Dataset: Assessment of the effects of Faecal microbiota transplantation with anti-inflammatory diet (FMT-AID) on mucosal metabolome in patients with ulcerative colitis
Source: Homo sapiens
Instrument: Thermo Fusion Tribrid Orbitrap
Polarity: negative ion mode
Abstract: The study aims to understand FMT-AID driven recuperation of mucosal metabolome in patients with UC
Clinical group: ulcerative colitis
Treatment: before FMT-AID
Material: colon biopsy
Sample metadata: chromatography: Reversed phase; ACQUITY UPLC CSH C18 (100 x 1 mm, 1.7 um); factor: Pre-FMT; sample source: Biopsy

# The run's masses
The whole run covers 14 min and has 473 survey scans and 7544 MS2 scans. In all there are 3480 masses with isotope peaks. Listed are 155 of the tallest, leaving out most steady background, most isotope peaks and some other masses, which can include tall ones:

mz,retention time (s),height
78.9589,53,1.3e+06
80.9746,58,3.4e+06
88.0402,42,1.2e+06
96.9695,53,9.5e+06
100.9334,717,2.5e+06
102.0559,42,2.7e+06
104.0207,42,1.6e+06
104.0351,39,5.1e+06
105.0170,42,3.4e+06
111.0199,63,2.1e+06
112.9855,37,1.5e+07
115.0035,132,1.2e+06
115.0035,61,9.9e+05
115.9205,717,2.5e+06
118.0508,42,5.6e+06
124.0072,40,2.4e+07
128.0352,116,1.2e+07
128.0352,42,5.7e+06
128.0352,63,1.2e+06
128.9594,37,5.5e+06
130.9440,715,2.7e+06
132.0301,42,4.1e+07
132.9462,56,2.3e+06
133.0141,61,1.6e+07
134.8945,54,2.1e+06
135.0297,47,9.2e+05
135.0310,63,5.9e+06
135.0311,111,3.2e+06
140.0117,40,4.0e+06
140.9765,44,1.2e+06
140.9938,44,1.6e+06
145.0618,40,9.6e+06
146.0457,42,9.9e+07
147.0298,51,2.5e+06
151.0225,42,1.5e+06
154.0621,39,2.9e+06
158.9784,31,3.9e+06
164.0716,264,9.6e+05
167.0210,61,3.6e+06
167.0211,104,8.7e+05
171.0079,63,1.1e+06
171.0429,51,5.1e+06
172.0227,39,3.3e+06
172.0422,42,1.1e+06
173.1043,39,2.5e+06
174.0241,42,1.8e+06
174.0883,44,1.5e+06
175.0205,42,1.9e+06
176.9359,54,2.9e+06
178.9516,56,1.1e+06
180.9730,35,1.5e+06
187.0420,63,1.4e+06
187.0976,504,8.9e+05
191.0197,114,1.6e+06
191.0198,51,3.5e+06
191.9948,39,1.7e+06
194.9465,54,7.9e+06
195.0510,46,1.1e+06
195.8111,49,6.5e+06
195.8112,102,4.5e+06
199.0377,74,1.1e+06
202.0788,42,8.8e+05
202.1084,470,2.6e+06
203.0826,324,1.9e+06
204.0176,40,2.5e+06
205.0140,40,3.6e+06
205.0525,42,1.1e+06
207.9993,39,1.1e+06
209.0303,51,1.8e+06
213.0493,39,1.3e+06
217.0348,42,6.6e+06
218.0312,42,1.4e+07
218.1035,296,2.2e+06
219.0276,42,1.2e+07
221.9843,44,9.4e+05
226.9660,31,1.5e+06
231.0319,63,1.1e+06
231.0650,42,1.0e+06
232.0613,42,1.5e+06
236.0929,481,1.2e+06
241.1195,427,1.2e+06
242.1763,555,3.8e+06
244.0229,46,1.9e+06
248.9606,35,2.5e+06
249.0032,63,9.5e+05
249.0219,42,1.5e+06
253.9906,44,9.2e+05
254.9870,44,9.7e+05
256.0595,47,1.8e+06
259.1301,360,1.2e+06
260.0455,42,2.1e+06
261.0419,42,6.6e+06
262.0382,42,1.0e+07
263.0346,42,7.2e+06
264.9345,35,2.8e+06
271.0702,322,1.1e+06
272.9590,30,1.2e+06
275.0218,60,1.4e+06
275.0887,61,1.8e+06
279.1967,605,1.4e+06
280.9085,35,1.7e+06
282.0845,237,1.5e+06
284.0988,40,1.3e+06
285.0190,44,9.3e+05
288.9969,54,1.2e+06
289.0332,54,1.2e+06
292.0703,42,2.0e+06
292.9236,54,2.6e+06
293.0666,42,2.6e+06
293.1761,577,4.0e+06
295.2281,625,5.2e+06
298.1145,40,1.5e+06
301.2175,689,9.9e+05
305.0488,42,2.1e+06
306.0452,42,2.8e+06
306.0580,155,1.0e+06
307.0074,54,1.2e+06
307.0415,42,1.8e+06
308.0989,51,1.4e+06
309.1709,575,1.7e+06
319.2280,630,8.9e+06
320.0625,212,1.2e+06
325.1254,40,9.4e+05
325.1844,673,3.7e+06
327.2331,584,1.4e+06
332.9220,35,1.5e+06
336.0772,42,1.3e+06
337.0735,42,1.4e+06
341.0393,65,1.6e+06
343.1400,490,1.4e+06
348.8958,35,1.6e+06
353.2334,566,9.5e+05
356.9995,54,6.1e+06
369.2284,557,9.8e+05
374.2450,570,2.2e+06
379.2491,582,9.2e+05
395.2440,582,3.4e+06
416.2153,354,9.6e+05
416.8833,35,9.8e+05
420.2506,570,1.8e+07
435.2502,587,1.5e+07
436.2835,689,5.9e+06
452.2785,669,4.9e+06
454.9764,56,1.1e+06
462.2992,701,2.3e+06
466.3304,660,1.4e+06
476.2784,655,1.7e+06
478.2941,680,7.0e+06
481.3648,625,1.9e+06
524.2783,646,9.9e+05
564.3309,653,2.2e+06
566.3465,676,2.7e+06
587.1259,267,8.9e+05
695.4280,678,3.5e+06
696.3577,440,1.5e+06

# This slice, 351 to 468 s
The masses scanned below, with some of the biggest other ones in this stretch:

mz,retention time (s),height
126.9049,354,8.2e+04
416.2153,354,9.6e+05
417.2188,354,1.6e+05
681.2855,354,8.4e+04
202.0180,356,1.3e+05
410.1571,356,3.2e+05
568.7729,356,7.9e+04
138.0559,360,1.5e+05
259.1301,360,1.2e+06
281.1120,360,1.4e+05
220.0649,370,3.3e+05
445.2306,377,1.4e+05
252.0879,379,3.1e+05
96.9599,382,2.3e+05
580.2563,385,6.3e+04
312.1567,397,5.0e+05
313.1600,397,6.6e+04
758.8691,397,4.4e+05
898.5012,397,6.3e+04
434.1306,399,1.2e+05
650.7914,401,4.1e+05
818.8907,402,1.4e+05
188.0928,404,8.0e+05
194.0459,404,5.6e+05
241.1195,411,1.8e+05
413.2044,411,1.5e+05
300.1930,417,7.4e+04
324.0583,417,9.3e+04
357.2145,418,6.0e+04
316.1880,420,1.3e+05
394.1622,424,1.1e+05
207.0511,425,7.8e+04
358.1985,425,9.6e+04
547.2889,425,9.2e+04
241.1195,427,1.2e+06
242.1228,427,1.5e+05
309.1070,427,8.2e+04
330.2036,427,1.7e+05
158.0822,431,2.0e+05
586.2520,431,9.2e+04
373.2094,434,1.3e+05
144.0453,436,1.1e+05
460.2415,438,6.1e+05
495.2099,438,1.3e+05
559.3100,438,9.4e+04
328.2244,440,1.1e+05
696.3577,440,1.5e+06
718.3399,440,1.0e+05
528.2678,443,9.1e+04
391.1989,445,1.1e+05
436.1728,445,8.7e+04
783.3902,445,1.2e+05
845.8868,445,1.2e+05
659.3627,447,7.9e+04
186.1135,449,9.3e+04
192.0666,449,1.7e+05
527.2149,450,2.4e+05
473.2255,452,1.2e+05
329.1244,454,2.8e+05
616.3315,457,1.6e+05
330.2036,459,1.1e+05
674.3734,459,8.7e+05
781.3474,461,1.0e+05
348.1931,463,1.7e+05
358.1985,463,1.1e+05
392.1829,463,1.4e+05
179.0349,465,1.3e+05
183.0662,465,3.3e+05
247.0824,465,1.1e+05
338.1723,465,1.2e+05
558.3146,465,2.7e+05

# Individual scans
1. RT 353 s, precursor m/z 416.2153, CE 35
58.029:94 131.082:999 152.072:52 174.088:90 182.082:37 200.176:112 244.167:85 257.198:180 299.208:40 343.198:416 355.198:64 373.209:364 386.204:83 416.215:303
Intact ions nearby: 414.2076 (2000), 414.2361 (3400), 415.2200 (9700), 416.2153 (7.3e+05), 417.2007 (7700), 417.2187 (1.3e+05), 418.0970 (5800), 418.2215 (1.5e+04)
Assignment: Ion C17H30N5O7-, likely [M-H]- of C17H31N5O7; structure open. Confidence 0.99. Class: Polypeptides.
Assigned peaks:
- m/z 58.029 C2H4NO-
- m/z 131.082 C5H11N2O2-
- m/z 152.072 C8H10NO2-
- m/z 174.088 C6H12N3O3-
- m/z 200.176 C10H22N3O-
- m/z 244.167 C11H22N3O3-
- m/z 257.198 C12H25N4O2-
- m/z 299.208 C14H27N4O3-
- m/z 343.198 C15H27N4O5- loss of C2H3NO2
- m/z 355.198 C16H27N4O5- loss of CH3NO2
- m/z 373.209 C16H29N4O6- loss of HNCO
- m/z 386.204 C16H28N5O6- loss of CH2O
- m/z 416.215 C17H30N5O7- (precursor)

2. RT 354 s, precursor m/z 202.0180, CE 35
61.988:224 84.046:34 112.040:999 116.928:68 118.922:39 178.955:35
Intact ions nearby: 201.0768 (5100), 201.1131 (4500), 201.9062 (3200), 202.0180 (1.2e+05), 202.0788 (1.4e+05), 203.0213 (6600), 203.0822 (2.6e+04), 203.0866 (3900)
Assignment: Composition C7H8NO4S-; not identified further. Confidence 0.98.
Assigned peaks:
- m/z 112.040 C5H6NO2- loss of C2H2O2S

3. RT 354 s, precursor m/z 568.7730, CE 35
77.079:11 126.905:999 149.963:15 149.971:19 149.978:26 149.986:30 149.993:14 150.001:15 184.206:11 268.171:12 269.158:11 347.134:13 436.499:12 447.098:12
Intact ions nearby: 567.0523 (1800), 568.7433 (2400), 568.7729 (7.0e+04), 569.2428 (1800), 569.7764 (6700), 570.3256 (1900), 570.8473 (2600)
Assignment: Reads as inorganic or metal-containing ion. Confidence 0.80.

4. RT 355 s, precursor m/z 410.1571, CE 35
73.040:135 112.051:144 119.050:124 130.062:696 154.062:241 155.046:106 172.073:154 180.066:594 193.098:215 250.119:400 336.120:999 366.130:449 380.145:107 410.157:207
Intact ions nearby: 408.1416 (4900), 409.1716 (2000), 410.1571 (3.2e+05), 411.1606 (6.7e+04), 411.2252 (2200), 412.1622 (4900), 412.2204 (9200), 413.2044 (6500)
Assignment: Composition C18H24N3O8-; not identified further. Confidence 1.00.
Assigned peaks:
- m/z 73.040 C2H5N2O-
- m/z 112.051 C4H6N3O-
- m/z 119.050 C8H7O-
- m/z 130.062 C4H8N3O2-
- m/z 154.062 C6H8N3O2-
- m/z 155.046 C6H7N2O3-
- m/z 172.073 C6H10N3O3-
- m/z 180.066 C9H10NO3-
- m/z 193.098 C10H13N2O2-
- m/z 250.119 C12H16N3O3-
- m/z 336.120 C15H18N3O6- loss of C3H6O2
- m/z 366.130 C16H20N3O7- loss of C2H4O
- m/z 380.145 C17H22N3O7- loss of CH2O
- m/z 410.157 C18H24N3O8- (precursor)

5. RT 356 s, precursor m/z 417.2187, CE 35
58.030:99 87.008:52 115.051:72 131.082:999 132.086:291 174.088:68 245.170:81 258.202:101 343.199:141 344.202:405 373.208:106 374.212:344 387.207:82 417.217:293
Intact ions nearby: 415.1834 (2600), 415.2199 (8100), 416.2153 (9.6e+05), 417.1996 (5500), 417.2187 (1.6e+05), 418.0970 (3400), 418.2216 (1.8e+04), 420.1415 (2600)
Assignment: Ion C17H30N5O7-, likely [M-H]- of C17H31N5O7; structure open. The selected precursor is its M+1 isotope peak. Confidence 0.93.

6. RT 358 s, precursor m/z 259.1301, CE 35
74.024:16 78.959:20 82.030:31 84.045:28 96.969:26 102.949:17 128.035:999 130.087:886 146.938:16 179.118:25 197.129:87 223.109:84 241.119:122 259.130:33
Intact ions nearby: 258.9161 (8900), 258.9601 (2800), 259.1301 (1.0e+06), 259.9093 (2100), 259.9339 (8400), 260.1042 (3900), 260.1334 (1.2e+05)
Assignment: Composition C11H19N2O5-; not identified further. Confidence 1.00. Class: Carboxylic acids and derivatives.
Assigned peaks:
- m/z 128.035 C5H6NO3-
- m/z 130.087 C6H12NO2-
- m/z 197.129 C10H17N2O2- loss of CH2O3
- m/z 223.109 C11H15N2O3- loss of 2 H2O
- m/z 241.119 C11H17N2O4- loss of H2O
- m/z 259.130 C11H19N2O5- (precursor)

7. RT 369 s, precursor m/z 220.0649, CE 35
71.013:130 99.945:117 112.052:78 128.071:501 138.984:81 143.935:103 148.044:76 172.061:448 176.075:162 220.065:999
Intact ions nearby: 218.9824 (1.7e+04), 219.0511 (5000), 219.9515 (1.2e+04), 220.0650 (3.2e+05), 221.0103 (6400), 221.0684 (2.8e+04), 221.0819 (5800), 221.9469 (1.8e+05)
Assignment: Ion C8H14NO4S-, likely [M-H]- of C8H15NO4S; structure open. Confidence 0.97.
Structure candidates for C8H15NO4S [M-H]-, most likely first:
- N-lactoyl-Methionine, CSCCC(NC(=O)C(C)O)C(=O)O, p=13%
- 2-(1-carboxyethylamino)-4-methylsulfanylbutanoic acid, CSCCC(NC(C)C(=O)O)C(=O)O, p=10%
- other, p=77%
Assigned peaks:
- m/z 71.013 C3H3O2-
- m/z 128.071 C6H10NO2- loss of C2H4O2S
- m/z 148.044 C5H10NO2S- loss of C3H4O2
- m/z 172.061 C7H10NO4- loss of CH4S
- m/z 176.075 C7H14NO2S- loss of CO2
- m/z 220.065 C8H14NO4S- (precursor)

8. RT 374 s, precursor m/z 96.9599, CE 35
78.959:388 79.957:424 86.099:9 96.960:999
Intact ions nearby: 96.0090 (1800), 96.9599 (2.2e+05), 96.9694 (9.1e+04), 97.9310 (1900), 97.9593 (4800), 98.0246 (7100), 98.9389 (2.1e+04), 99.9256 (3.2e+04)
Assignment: Composition HO4S-; not identified further. May be an in-source fragment. Confidence 0.95.

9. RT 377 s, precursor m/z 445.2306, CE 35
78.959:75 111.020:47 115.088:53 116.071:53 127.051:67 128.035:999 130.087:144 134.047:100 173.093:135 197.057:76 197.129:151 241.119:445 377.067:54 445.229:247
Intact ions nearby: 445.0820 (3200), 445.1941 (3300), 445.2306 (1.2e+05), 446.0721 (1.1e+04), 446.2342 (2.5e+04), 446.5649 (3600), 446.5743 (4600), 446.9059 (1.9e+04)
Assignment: Ion C19H33N4O8-, likely [M-H]- of C19H34N4O8; structure open. Confidence 0.97.
Assigned peaks:
- m/z 111.020 C4H3N2O2-
- m/z 115.088 C5H11N2O-
- m/z 116.071 C5H10NO2-
- m/z 127.051 C5H7N2O2-
- m/z 128.035 C5H6NO3-
- m/z 130.087 C6H12NO2-
- m/z 173.093 C7H13N2O3-
- m/z 197.057 C8H9N2O4-
- m/z 197.129 C10H17N2O2-
- m/z 241.119 C11H17N2O4-
- m/z 445.229 C19H33N4O8- (precursor)

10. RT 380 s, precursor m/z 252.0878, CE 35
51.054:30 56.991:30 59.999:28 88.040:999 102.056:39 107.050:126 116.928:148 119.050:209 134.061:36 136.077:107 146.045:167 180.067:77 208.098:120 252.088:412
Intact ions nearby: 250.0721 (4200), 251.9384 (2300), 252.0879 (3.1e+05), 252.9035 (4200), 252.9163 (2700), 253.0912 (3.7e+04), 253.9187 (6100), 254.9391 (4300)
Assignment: [M-H]-, C12H15NO5, CC(O)C(O)=NC(Cc1ccc(O)cc1)C(=O)O, N-Lactoyl-tyrosine (N-Lac-Tyr) [level 2].
Assigned peaks:
- m/z 88.040 C3H6NO2-
- m/z 102.056 C4H8NO2-
- m/z 107.050 C7H7O-
- m/z 119.050 C8H7O-
- m/z 134.061 C8H8NO-
- m/z 136.077 C8H10NO-
- m/z 146.045 C5H8NO4-
- m/z 180.067 C9H10NO3- loss of C3H4O2
- m/z 208.098 C11H14NO3- loss of CO2
- m/z 252.088 C12H14NO5- (precursor)

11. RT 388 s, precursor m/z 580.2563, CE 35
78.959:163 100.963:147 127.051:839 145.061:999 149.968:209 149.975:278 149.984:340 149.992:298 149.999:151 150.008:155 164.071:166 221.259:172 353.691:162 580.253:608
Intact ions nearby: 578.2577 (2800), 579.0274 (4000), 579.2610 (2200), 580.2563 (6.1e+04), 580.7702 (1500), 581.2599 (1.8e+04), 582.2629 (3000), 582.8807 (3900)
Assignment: Unassigned.

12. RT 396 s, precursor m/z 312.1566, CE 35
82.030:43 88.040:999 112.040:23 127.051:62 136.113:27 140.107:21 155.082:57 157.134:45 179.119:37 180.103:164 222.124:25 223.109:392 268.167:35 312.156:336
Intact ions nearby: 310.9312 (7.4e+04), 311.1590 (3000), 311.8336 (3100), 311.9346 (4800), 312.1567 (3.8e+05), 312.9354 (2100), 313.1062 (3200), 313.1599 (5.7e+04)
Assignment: Composition C14H22N3O5-; not identified further. Confidence 0.99.
Assigned peaks:
- m/z 82.030 C4H4NO-
- m/z 88.040 C3H6NO2-
- m/z 127.051 C5H7N2O2-
- m/z 155.082 C7H11N2O2-
- m/z 157.134 C8H17N2O-
- m/z 180.103 C10H14NO2-
- m/z 223.109 C11H15N2O3- loss of C3H7NO2
- m/z 312.156 C14H22N3O5- (precursor)

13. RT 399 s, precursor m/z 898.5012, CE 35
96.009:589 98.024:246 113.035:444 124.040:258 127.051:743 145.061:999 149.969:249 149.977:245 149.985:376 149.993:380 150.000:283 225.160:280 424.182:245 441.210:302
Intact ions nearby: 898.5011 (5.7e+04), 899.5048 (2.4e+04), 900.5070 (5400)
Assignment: Unknown.

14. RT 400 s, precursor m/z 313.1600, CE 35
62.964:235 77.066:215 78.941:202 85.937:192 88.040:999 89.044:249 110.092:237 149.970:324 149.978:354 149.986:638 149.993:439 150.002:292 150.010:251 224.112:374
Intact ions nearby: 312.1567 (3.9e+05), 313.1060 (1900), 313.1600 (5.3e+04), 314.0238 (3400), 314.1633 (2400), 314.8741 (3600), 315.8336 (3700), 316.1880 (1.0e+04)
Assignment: Composition C14H22N3O5-; not identified further. The selected precursor is its M+1 isotope peak.

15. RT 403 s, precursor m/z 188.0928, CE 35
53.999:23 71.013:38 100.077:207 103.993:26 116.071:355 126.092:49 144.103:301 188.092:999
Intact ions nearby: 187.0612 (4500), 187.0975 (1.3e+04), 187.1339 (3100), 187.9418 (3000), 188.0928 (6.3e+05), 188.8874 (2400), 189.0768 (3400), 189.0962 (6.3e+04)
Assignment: C8H15NO4, seen as [M-H]-. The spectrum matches N-Lactoyl-valine (N-Lac-Val), CC(O)C(O)=NC(C(=O)O)C(C)C (MSI level 2).
Assigned peaks:
- m/z 71.013 C3H3O2-
- m/z 100.077 C5H10NO- loss of C3H4O3
- m/z 116.071 C5H10NO2- loss of C3H4O2
- m/z 126.092 C7H12NO- loss of CH2O3
- m/z 144.103 C7H14NO2- loss of CO2
- m/z 188.092 C8H14NO4- (precursor)

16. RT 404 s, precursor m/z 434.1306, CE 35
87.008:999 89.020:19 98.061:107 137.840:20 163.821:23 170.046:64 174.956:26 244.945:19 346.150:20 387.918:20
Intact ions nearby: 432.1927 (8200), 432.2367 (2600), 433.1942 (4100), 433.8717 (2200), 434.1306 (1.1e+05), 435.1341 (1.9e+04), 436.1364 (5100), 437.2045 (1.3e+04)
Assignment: Tentative composition C17H24NO12-. Confidence 0.72.
Structure candidates for C17H25NO12 [M-H]-, most likely first:
- CC(=O)NC1C(O)CC(O)(C(=O)O)OC1C(OC(C)=O)C(COC(C)=O)OC(C)=O, p=33%
- other, p=67%
Assigned peaks:
- m/z 87.008 C3H3O3-
- m/z 98.061 C5H8NO-
- m/z 170.046 C7H8NO4-

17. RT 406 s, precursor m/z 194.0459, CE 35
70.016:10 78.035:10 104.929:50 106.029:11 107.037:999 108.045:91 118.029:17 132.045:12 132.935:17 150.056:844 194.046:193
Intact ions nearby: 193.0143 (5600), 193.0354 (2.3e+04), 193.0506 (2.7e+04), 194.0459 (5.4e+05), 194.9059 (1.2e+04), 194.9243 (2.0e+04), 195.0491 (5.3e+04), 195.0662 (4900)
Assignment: N-Acetyl Mesalazine, CC(=O)Nc1ccc(O)c(C(=O)O)c1; C9H9NO4, [M-H]-. No standard was run. Confidence 0.96.
Structure candidates for C9H9NO4 [M-H]-, most likely first:
- N-Acetyl Mesalazine, CC(=O)Nc1ccc(O)c(C(=O)O)c1, p=96%
- other, p=4%
Assigned peaks:
- m/z 107.037 C6H5NO-•
- m/z 108.045 C6H6NO- loss of C3H2O3
- m/z 150.056 C8H8NO2- loss of CO2
- m/z 194.046 C9H8NO4- (precursor)

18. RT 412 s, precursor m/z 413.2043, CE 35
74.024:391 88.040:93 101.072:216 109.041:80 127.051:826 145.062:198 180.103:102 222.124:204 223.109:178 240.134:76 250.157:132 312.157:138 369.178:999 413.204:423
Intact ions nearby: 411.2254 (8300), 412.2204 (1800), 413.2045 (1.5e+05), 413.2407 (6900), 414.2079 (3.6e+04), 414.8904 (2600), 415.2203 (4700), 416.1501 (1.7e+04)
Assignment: Ion C18H29N4O7-, likely [M-H]- of C18H30N4O7; structure open. Confidence 0.94. Class: Polypeptides.
Assigned peaks:
- m/z 74.024 C2H4NO2-
- m/z 88.040 C3H6NO2-
- m/z 101.072 C4H9N2O-
- m/z 109.041 C5H5N2O-
- m/z 127.051 C5H7N2O2-
- m/z 145.062 C5H9N2O3-
- m/z 180.103 C10H14NO2-
- m/z 222.124 C11H16N3O2-
- m/z 223.109 C11H15N2O3-
- m/z 240.134 C11H18N3O3-
- m/z 250.157 C15H22O3-•
- m/z 312.157 C14H22N3O5-
- m/z 369.178 C16H25N4O6- loss of C2H4O
- m/z 413.204 C18H29N4O7- (precursor)

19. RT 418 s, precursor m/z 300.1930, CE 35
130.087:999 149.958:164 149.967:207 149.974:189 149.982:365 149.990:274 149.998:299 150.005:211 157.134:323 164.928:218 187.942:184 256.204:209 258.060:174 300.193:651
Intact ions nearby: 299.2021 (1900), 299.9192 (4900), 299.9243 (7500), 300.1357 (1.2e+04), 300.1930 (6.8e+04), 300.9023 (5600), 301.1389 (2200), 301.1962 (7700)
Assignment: Tentative composition C14H26N3O4-. Some main peaks are unassigned, so the spectrum may be mixed.

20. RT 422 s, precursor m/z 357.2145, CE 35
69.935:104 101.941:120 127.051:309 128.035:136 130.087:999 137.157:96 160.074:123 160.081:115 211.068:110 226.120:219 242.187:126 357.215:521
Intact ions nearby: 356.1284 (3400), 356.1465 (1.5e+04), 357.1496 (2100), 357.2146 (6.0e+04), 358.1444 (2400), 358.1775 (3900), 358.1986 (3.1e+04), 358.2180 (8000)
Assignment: Candidate ion formulas, none certain: C16H29N4O5-, score 0.75. The first would be C16H30N4O5 as [M-H]-. Assuming C16H29N4O5-: assigned product ions: 242.187 C12H24N3O2-, 226.120 C10H16N3O3-, 130.087 C6H12NO2-, 128.035 C5H6NO3-, 127.051 C5H7N2O2-.

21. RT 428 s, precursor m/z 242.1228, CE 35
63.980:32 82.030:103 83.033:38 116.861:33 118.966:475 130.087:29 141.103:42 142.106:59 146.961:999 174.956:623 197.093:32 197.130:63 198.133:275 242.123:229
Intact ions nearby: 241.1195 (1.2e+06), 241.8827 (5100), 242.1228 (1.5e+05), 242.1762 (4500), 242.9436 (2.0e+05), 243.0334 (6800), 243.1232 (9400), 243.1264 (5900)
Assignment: Composition C11H17N2O4-; not identified further. The selected precursor is its M+1 isotope peak.

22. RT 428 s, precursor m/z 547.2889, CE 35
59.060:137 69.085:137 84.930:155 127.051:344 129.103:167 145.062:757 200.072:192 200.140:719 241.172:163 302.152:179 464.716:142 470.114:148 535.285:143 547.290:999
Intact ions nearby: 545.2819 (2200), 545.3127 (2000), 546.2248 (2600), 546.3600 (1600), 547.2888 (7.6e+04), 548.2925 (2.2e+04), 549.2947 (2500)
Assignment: No confident match or formula.

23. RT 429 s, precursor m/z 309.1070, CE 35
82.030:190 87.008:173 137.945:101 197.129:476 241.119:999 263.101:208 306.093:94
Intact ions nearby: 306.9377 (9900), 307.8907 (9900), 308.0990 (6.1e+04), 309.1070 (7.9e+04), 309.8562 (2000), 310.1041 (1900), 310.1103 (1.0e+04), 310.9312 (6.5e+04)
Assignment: Composition C12H18N2NaO6-; not identified further. Another ion of the same compound would help confirm this. Confidence 0.98.
Assigned peaks:
- m/z 82.030 C4H4NO-
- m/z 87.008 C3H3O3-
- m/z 197.129 C10H17N2O2-
- m/z 241.119 C11H17N2O4- loss of CHNaO2
- m/z 263.101 C11H16N2NaO4- loss of CH2O2

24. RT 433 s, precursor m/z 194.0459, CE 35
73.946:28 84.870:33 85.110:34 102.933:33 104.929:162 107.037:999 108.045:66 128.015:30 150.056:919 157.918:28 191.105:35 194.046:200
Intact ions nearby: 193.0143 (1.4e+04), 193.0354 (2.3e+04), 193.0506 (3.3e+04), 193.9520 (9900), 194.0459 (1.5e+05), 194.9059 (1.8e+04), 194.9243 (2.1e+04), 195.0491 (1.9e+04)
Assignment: N-Acetyl Mesalazine, CC(=O)Nc1ccc(O)c(C(=O)O)c1; C9H9NO4, [M-H]-. No standard was run. Confidence 0.95.
Structure candidates for C9H9NO4 [M-H]-, most likely first:
- N-Acetyl Mesalazine, CC(=O)Nc1ccc(O)c(C(=O)O)c1, p=95%
- other, p=5%
Assigned peaks:
- m/z 107.037 C6H5NO-•
- m/z 108.045 C6H6NO- loss of C3H2O3
- m/z 150.056 C8H8NO2- loss of CO2
- m/z 194.046 C9H8NO4- (precursor)

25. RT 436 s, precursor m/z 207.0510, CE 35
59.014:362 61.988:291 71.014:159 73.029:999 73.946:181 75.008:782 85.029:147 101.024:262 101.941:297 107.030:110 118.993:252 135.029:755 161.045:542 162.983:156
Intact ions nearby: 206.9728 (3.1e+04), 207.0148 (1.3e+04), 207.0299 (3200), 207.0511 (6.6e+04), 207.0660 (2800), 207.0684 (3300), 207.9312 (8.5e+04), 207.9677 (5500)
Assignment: Composition C7H11O7-; not identified further. Confidence 0.99.
Assigned peaks:
- m/z 59.014 C2H3O2-
- m/z 71.014 C3H3O2-
- m/z 73.029 C3H5O2-
- m/z 75.008 C2H3O3-
- m/z 85.029 C4H5O2-
- m/z 101.024 C4H5O3-
- m/z 135.029 C4H7O5- loss of C3H4O2
- m/z 161.045 C6H9O5- loss of CH2O2

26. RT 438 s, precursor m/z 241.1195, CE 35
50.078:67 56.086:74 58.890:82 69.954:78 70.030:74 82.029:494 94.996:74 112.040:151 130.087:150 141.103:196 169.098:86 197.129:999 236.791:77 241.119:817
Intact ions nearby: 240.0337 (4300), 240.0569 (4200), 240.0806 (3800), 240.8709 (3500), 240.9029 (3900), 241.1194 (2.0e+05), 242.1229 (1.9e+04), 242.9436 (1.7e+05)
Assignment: Composition C11H17N2O4-; not identified further. Confidence 1.00.
Assigned peaks:
- m/z 70.030 C3H4NO-
- m/z 82.029 C4H4NO-
- m/z 112.040 C5H6NO2-
- m/z 130.087 C6H12NO2-
- m/z 141.103 C7H13N2O-
- m/z 169.098 C8H13N2O2- loss of C3H4O2
- m/z 197.129 C10H17N2O2- loss of CO2
- m/z 241.119 C11H17N2O4- (precursor)

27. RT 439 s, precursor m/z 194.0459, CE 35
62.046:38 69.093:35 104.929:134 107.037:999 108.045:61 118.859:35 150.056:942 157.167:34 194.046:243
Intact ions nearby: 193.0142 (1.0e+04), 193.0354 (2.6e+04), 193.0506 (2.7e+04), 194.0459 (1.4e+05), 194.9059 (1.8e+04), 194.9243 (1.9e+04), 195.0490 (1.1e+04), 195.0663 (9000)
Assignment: N-Acetyl Mesalazine, CC(=O)Nc1ccc(O)c(C(=O)O)c1; C9H9NO4, [M-H]-. No standard was run. Confidence 0.96.
Structure candidates for C9H9NO4 [M-H]-, most likely first:
- N-Acetyl Mesalazine, CC(=O)Nc1ccc(O)c(C(=O)O)c1, p=96%
- other, p=4%
Assigned peaks:
- m/z 107.037 C6H5NO-•
- m/z 108.045 C6H6NO- loss of C3H2O3
- m/z 150.056 C8H8NO2- loss of CO2
- m/z 194.046 C9H8NO4- (precursor)

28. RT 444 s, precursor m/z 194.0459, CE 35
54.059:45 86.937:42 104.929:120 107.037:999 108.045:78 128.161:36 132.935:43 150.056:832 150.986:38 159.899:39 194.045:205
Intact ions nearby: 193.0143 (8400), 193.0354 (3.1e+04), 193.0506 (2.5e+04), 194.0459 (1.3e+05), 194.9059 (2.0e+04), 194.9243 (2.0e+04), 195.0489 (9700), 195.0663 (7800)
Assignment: N-Acetyl Mesalazine, CC(=O)Nc1ccc(O)c(C(=O)O)c1; C9H9NO4, [M-H]-. No standard was run. Confidence 0.95.
Structure candidates for C9H9NO4 [M-H]-, most likely first:
- N-Acetyl Mesalazine, CC(=O)Nc1ccc(O)c(C(=O)O)c1, p=95%
- other, p=5%
Assigned peaks:
- m/z 107.037 C6H5NO-•
- m/z 108.045 C6H6NO- loss of C3H2O3
- m/z 150.056 C8H8NO2- loss of CO2
- m/z 194.045 C9H8NO4- (precursor)

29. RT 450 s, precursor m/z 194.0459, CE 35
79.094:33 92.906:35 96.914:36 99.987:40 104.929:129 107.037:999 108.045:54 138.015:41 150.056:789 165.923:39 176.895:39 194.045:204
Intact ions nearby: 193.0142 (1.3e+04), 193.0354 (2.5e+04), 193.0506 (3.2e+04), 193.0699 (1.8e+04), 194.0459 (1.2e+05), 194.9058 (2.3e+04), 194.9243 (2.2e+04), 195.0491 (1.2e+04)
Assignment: N-Acetyl Mesalazine, CC(=O)Nc1ccc(O)c(C(=O)O)c1; C9H9NO4, [M-H]-. No standard was run. Confidence 0.95.
Structure candidates for C9H9NO4 [M-H]-, most likely first:
- N-Acetyl Mesalazine, CC(=O)Nc1ccc(O)c(C(=O)O)c1, p=95%
- other, p=5%
Assigned peaks:
- m/z 107.037 C6H5NO-•
- m/z 108.045 C6H6NO- loss of C3H2O3
- m/z 150.056 C8H8NO2- loss of CO2
- m/z 194.045 C9H8NO4- (precursor)

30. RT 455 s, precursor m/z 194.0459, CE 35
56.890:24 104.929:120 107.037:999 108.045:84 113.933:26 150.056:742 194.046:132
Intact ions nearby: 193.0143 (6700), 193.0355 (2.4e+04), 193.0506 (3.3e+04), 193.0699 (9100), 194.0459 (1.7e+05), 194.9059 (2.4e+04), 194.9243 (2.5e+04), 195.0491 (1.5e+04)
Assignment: N-Acetyl Mesalazine, CC(=O)Nc1ccc(O)c(C(=O)O)c1; C9H9NO4, [M-H]-. No standard was run. Confidence 0.96.
Structure candidates for C9H9NO4 [M-H]-, most likely first:
- N-Acetyl Mesalazine, CC(=O)Nc1ccc(O)c(C(=O)O)c1, p=96%
- other, p=4%
Assigned peaks:
- m/z 107.037 C6H5NO-•
- m/z 108.045 C6H6NO- loss of C3H2O3
- m/z 150.056 C8H8NO2- loss of CO2
- m/z 194.046 C9H8NO4- (precursor)

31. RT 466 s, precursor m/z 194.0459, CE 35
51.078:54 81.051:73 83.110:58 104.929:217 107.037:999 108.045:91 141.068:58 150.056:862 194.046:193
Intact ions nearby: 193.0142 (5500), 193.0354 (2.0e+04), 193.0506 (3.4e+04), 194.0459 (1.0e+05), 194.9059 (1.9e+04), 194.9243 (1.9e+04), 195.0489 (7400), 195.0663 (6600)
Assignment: N-Acetyl Mesalazine, CC(=O)Nc1ccc(O)c(C(=O)O)c1; C9H9NO4, [M-H]-. No standard was run. Confidence 0.95.
Structure candidates for C9H9NO4 [M-H]-, most likely first:
- N-Acetyl Mesalazine, CC(=O)Nc1ccc(O)c(C(=O)O)c1, p=95%
- other, p=5%
Assigned peaks:
- m/z 107.037 C6H5NO-•
- m/z 108.045 C6H6NO- loss of C3H2O3
- m/z 150.056 C8H8NO2- loss of CO2
- m/z 194.046 C9H8NO4- (precursor)

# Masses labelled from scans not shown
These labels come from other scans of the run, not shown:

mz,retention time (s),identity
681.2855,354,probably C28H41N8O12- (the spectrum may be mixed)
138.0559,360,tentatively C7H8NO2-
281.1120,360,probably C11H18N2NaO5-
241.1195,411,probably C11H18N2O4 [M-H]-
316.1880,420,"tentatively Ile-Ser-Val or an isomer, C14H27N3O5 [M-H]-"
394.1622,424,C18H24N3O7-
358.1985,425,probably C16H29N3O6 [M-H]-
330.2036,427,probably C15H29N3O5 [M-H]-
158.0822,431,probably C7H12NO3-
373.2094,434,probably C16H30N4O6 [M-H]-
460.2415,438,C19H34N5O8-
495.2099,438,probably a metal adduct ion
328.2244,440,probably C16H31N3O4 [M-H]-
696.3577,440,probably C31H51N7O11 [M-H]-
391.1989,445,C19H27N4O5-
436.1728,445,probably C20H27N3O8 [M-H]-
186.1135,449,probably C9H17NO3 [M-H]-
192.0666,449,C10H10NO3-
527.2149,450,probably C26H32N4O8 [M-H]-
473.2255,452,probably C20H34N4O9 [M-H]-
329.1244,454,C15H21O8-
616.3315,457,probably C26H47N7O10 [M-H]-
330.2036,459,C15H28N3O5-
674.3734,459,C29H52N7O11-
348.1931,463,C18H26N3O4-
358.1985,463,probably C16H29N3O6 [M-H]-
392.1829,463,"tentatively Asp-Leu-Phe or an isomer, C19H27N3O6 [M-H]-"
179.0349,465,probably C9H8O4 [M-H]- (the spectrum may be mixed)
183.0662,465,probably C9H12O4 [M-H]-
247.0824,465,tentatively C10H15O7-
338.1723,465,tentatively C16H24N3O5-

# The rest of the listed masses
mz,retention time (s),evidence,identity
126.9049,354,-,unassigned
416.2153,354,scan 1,probably C17H31N5O7 [M-H]-
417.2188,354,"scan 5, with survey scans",probably an isotope peak of 416.2153
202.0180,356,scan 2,C7H8NO4S-
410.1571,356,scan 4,C18H24N3O8-
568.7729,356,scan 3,probably an inorganic or metal-containing ion
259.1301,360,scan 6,C11H19N2O5-
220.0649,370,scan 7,probably C8H15NO4S [M-H]-
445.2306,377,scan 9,probably C19H34N4O8 [M-H]-
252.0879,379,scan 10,"putatively N-Lactoyl-tyrosine (N-Lac-Tyr), C12H15NO5 [M-H]-"
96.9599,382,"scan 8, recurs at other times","probably HO4S- (perhaps background, or a peak's tail)"
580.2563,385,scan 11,unassigned
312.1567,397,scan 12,C14H22N3O5-
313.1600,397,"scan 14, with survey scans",probably an isotope peak of 312.1567
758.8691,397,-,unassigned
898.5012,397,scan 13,unassigned
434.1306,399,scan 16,tentatively C17H24NO12-
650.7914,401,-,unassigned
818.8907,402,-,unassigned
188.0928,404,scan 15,"putatively N-Lactoyl-valine (N-Lac-Val), C8H15NO4 [M-H]-"
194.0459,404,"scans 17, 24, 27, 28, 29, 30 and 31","N-Acetyl Mesalazine, C9H9NO4 [M-H]-"
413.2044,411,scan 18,probably C18H30N4O7 [M-H]-
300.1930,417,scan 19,tentatively C14H26N3O4- (the spectrum may be mixed)
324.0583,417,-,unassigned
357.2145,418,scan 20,unassigned
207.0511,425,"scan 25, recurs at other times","C7H11O7- (perhaps background, or a peak's tail)"
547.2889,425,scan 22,unassigned
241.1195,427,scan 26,C11H17N2O4-
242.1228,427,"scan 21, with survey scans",probably an isotope peak of 241.1195
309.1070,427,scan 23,probably C12H18N2NaO6-
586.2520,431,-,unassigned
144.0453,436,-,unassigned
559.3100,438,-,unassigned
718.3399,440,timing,probably [M+Na-2H]- of the molecule that gives 696.3577 (C31H51N7O11)
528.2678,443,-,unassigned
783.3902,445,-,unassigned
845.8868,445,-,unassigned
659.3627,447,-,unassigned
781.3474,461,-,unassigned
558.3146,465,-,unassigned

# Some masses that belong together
- At 440 s, 2 masses probably come from one molecule, C31H51N7O11: 696.3577 [M-H]- and 718.3399 [M+Na-2H]-.